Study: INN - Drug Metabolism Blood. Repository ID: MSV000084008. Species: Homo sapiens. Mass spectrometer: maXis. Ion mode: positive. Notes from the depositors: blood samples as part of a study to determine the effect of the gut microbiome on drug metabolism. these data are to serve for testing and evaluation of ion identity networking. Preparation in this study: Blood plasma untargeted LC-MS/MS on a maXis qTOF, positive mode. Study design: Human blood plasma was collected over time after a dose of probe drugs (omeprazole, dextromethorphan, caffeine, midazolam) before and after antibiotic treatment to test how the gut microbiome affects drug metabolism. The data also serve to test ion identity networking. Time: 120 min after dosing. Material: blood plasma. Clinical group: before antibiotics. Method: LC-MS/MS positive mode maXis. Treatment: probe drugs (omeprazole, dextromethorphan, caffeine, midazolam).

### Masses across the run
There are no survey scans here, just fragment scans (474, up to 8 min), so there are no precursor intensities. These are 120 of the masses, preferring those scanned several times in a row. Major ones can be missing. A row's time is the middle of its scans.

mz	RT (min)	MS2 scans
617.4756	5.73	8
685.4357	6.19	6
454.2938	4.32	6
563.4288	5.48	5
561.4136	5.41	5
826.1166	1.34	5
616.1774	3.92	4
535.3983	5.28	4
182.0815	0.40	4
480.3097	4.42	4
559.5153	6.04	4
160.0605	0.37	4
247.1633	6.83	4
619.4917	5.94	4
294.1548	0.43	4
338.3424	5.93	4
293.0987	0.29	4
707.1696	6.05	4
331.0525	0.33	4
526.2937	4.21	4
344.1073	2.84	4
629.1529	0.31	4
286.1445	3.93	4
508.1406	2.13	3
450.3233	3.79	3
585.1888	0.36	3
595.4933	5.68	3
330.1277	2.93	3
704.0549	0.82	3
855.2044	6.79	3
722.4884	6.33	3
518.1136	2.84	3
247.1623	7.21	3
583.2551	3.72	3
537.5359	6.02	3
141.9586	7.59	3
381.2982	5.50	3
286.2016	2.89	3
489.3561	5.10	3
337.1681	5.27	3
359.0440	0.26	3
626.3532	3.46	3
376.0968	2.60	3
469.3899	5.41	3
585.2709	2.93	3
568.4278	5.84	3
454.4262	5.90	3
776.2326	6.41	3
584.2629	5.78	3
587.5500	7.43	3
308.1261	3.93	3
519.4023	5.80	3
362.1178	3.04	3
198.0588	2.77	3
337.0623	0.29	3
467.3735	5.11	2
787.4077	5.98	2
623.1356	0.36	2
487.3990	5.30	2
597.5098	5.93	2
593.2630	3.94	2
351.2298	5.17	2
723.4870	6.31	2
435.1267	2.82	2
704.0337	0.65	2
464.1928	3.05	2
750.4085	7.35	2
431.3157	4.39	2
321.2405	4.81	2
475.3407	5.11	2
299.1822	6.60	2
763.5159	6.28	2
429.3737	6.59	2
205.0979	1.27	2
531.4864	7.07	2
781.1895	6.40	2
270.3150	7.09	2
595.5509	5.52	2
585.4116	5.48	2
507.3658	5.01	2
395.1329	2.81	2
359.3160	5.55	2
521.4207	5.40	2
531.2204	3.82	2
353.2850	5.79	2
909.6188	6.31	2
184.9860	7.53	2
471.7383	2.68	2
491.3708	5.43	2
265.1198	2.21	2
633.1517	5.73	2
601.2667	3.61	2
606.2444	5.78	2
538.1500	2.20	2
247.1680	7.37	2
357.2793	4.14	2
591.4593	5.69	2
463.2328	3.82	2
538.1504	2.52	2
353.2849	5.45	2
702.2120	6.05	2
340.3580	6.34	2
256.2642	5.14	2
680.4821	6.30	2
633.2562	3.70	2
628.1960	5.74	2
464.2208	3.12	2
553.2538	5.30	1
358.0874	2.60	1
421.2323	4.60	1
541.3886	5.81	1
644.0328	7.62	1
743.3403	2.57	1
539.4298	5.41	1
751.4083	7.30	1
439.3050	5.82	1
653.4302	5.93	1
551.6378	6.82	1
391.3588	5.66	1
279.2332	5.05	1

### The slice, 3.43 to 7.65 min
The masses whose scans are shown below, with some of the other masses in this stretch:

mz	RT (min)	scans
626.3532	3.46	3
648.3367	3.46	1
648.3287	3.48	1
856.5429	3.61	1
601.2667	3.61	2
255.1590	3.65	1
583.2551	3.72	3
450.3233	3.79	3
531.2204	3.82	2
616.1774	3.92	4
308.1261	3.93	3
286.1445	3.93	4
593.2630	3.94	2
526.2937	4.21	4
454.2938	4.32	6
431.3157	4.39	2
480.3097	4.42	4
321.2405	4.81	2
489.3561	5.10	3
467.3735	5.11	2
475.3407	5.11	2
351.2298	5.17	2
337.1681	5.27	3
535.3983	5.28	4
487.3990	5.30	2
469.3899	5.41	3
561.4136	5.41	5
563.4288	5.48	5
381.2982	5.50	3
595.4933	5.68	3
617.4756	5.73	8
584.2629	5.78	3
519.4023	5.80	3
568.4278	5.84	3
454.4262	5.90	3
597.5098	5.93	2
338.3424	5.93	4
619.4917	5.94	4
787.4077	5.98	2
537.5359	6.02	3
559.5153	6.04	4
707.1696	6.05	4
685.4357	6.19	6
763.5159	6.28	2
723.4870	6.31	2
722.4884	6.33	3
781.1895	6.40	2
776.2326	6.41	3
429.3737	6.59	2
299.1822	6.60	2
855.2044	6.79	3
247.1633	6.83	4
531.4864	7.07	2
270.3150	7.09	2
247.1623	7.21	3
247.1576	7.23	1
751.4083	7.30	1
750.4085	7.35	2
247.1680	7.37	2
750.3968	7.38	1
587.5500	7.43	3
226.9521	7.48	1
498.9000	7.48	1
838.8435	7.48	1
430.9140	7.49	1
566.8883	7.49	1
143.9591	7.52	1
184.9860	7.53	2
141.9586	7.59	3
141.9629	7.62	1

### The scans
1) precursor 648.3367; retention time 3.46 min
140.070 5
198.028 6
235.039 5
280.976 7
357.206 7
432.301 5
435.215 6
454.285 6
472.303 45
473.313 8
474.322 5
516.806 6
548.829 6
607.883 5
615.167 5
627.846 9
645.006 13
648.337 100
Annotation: Best ion formula, uncertain: C32H51NNaO11+. A better scan would help confirm this. (p = 0.83).
Annotated peaks: 140.070 C7H10NO2+; 435.215 C18H36NaO10+; 472.303 C26H43NNaO5+ (C6H8O6 lost); 648.337 precursor

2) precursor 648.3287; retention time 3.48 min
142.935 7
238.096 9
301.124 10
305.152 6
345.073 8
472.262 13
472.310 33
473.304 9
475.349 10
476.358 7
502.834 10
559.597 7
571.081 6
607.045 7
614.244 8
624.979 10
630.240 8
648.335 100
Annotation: Best ion formula, uncertain: C32H51NNaO11+. A better scan would help confirm this.

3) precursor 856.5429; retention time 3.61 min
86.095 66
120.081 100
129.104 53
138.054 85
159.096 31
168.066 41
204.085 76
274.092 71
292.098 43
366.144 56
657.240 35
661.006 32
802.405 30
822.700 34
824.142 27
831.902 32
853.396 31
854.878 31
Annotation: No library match. No confident formula. Small ions: 129.104 C6H13N2O+, 86.095 C5H12N+.

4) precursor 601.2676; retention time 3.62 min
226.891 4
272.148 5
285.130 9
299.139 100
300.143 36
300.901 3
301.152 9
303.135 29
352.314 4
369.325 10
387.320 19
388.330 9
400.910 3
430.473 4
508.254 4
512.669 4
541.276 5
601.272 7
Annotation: Best ion formula, uncertain: C33H37N4O7+. A better scan would help confirm this. (p = 0.78).
Annotated peaks: 299.139 C17H19N2O3+; 601.272 precursor

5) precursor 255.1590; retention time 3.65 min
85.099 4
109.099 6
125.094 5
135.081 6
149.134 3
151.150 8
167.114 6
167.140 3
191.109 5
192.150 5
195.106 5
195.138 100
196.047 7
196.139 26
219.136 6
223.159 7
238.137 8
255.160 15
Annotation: Best ion formula, uncertain: C12H24NaO4+. A better scan would help confirm this. (p = 0.80).
Annotated peaks: 135.081 C9H11O+; 195.138 C12H19O2+

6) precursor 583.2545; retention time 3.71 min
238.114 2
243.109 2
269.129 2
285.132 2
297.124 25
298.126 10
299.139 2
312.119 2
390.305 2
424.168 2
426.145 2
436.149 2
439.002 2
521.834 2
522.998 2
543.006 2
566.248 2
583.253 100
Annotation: Best ion formula, uncertain: C33H35N4O6+. (p = 0.84).
Annotated peaks: 243.109 C9H15N4O4+; 269.129 C16H17N2O2+; 297.124 C17H17N2O3+; 299.139 C17H19N2O3+; 312.119 C13H18N3O6+; 583.253 precursor

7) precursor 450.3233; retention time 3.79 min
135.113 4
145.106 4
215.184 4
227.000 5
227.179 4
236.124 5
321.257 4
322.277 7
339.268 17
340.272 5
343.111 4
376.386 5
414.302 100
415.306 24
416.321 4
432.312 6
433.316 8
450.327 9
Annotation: C26H44NO5+; most likely C26H43NO5 as [M+H]+. No structure assigned. (p = 0.95).
Annotated peaks: 321.257 C24H33+; 322.277 C20H36NO2+ (C6H8O3 lost); 339.268 C24H35O+; 414.302 C26H40NO3+ (2 H2O lost); 432.312 C26H42NO4+ (H2O lost)

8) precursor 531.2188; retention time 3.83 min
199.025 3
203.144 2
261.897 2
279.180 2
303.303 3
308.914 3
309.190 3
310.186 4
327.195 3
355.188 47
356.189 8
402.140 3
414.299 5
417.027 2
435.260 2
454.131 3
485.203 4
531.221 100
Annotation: Best ion formula, uncertain: C26H36NaO10+. A better scan would help confirm this. (p = 0.81).
Annotated peaks: 199.025 C8H7O6+; 203.144 C14H19O+; 279.180 C13H27O6+; 309.190 C14H29O7+; 355.188 C20H28NaO4+ (C6H8O6 lost); 531.221 precursor

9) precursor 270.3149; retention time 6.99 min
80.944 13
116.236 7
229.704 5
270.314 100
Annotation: Ion formula C18H40N+; adduct and structure open. A better scan would help confirm this.

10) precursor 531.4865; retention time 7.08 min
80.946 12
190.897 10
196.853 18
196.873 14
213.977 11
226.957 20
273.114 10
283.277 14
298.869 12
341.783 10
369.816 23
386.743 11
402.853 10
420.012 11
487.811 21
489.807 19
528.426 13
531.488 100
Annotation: Ion formula C32H64N2NaO2+; adduct and structure open. Another ion of the same compound would help confirm this. Some main peaks are unassigned, so the spectrum may be mixed.

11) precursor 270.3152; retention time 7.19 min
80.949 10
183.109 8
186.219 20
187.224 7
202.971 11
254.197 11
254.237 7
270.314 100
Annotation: Best ion formula, uncertain: C18H40N+.

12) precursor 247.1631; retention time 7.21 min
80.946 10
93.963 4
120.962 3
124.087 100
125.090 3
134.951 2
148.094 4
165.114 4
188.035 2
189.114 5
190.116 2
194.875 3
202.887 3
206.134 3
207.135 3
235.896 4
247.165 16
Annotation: The ion at 124.087 would be the monomer if this is a proton-bound dimer. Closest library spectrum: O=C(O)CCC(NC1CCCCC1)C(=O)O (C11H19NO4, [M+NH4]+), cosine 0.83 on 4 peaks; too weak to name it. No confident formula.

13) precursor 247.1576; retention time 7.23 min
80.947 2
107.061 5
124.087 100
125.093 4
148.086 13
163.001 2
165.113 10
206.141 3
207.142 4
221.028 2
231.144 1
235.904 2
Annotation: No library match. Tentative formulas, best first: C13H19N4O+, score 0.09.

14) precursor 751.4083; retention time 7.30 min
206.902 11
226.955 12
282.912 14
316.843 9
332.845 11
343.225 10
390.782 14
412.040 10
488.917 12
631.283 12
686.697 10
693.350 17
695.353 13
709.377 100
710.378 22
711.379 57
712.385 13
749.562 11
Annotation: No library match. No confident formula.

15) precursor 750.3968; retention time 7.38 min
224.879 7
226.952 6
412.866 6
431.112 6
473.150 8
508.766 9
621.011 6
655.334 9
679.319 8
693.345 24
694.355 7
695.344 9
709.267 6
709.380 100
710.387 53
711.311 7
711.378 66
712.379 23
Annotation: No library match. Tentative formulas, best first: C46H56NO8+, score 0.12.

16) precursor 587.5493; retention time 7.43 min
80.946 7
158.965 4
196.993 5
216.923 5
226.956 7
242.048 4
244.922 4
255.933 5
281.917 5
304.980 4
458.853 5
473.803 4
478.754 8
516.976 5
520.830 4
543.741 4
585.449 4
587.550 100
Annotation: Best ion formula, uncertain: C36H72N2NaO2+. Another ion of the same compound would help confirm this.

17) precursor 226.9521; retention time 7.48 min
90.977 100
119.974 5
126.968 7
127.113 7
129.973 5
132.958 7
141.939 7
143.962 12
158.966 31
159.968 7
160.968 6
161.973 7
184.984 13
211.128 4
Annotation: Reads as salt cluster ion. (p = 0.80)

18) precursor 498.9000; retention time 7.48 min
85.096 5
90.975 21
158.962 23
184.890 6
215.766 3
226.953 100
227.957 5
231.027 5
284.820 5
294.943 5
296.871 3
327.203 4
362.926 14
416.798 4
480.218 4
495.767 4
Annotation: Reads as salt cluster ion. (p = 0.80)

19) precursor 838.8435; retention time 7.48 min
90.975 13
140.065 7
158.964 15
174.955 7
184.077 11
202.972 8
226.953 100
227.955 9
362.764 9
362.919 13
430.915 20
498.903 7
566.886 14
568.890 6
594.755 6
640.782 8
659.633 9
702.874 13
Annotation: Reads as salt cluster ion. A better scan would help confirm this. (p = 0.87)

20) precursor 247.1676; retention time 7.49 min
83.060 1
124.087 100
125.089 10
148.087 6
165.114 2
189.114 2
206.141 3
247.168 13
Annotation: Best ion formula, uncertain: C16H23O2+. (p = 0.54)

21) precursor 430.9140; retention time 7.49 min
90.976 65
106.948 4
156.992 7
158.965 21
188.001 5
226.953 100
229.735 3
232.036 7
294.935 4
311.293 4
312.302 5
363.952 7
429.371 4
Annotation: Reads as salt cluster ion. (p = 0.80)

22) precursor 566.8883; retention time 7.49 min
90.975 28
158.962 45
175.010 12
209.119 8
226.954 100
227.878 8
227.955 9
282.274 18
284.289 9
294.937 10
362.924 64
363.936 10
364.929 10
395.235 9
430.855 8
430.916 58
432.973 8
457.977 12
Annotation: Reads as salt cluster ion. (p = 0.80)

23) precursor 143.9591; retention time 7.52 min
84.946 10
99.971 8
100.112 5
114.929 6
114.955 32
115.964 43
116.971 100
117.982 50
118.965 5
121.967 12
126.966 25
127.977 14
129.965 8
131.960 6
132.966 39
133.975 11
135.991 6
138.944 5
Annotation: Reads as inorganic or metal-containing ion. (p = 0.80)

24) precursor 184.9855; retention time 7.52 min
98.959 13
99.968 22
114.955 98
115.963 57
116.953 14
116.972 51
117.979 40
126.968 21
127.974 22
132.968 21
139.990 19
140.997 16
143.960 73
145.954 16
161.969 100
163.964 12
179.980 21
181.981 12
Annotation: Reads as inorganic or metal-containing ion. (p = 0.80)

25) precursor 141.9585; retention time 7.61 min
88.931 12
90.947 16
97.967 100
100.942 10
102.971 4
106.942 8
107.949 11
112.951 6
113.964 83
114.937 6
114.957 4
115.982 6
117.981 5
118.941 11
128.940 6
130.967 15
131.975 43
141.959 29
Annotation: Reads as inorganic or metal-containing ion. (p = 0.80)

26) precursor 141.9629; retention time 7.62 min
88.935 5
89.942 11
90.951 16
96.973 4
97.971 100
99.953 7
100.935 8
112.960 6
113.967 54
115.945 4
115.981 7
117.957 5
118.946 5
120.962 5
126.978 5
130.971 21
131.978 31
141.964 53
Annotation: Reads as inorganic or metal-containing ion. (p = 0.80)

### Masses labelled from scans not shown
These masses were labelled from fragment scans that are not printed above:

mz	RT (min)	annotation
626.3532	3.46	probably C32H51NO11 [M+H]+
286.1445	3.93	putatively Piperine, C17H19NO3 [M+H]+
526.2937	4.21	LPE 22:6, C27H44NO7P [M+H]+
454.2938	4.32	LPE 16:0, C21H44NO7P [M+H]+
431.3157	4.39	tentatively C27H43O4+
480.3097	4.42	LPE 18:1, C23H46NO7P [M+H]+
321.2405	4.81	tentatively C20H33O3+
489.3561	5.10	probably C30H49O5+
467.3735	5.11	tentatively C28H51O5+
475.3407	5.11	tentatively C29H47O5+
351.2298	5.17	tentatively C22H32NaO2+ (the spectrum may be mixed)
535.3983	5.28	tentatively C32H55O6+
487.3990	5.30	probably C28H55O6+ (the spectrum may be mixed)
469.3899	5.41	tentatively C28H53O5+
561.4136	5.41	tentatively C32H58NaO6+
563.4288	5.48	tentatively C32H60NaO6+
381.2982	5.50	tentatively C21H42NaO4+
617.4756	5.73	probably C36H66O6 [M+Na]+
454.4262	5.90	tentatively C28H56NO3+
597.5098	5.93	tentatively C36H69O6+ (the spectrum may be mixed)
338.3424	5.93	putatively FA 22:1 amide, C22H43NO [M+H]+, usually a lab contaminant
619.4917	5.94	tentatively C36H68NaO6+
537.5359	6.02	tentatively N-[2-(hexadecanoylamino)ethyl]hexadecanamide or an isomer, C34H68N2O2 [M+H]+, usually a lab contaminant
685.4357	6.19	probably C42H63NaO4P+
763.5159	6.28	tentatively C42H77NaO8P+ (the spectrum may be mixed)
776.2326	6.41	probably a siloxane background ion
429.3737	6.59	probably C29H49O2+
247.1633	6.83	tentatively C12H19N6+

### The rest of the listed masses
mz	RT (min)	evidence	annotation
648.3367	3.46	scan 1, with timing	probably [M+Na]+ of the molecule that gives 626.3532 (C32H51NO11)
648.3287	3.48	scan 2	tentatively C32H51NNaO11+
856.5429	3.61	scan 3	no label
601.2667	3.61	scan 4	tentatively C33H37N4O7+
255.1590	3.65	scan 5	tentatively C12H24NaO4+
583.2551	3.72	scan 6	tentatively C33H35N4O6+
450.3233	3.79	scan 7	probably C26H43NO5 [M+H]+
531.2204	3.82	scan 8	tentatively C26H36NaO10+
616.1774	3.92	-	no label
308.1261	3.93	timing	probably [M+Na]+ of the molecule that gives 286.1445 (putatively Piperine)
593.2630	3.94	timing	probably [2M+Na]+ of the molecule that gives 286.1445 (putatively Piperine)
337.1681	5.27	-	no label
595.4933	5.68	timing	probably [M+H]+ of the molecule that gives 617.4756 (C36H66O6)
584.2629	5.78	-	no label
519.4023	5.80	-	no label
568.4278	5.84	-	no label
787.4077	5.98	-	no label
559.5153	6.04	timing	probably [M+Na]+ of the molecule that gives 537.5359 (tentatively N-[2-(hexadecanoylamino)ethyl]hexadecanamide or an isomer), usually a lab contaminant
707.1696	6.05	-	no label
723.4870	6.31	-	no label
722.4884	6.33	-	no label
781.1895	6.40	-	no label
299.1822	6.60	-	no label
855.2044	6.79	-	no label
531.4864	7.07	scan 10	probably C32H64N2NaO2+ (the spectrum may be mixed)
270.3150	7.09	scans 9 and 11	probably C18H40N+
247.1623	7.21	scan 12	no label
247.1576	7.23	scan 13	no label
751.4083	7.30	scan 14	no label
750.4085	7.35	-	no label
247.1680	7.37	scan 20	tentatively C16H23O2+
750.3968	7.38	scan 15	no label
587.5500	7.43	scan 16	tentatively C36H72N2NaO2+
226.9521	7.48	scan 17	probably a salt cluster ion
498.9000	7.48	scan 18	probably a salt cluster ion
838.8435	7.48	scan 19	probably a salt cluster ion
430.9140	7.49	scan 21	probably a salt cluster ion
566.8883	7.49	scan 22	probably a salt cluster ion
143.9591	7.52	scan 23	probably an inorganic or metal-containing ion
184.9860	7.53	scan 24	probably an inorganic or metal-containing ion
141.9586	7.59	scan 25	probably an inorganic or metal-containing ion
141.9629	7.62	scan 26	probably an inorganic or metal-containing ion

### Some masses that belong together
- At 3.46 min, 2 masses probably come from one molecule, C32H51NO11: 626.3532 [M+H]+ and 648.3367 [M+Na]+.
- At 3.93 min, 3 masses probably come from one molecule, putatively Piperine (C17H19NO3): 286.1445 [M+H]+, 308.1261 [M+Na]+ and 593.2630 [2M+Na]+.
- At 5.73 min, 2 masses probably come from one molecule, C36H66O6: 617.4756 [M+Na]+ and 595.4933 [M+H]+.
- At 6.02 min, 2 masses probably come from one molecule, tentatively N-[2-(hexadecanoylamino)ethyl]hexadecanamide or an isomer (C34H68N2O2), usually a lab contaminant: 537.5359 [M+H]+ and 559.5153 [M+Na]+.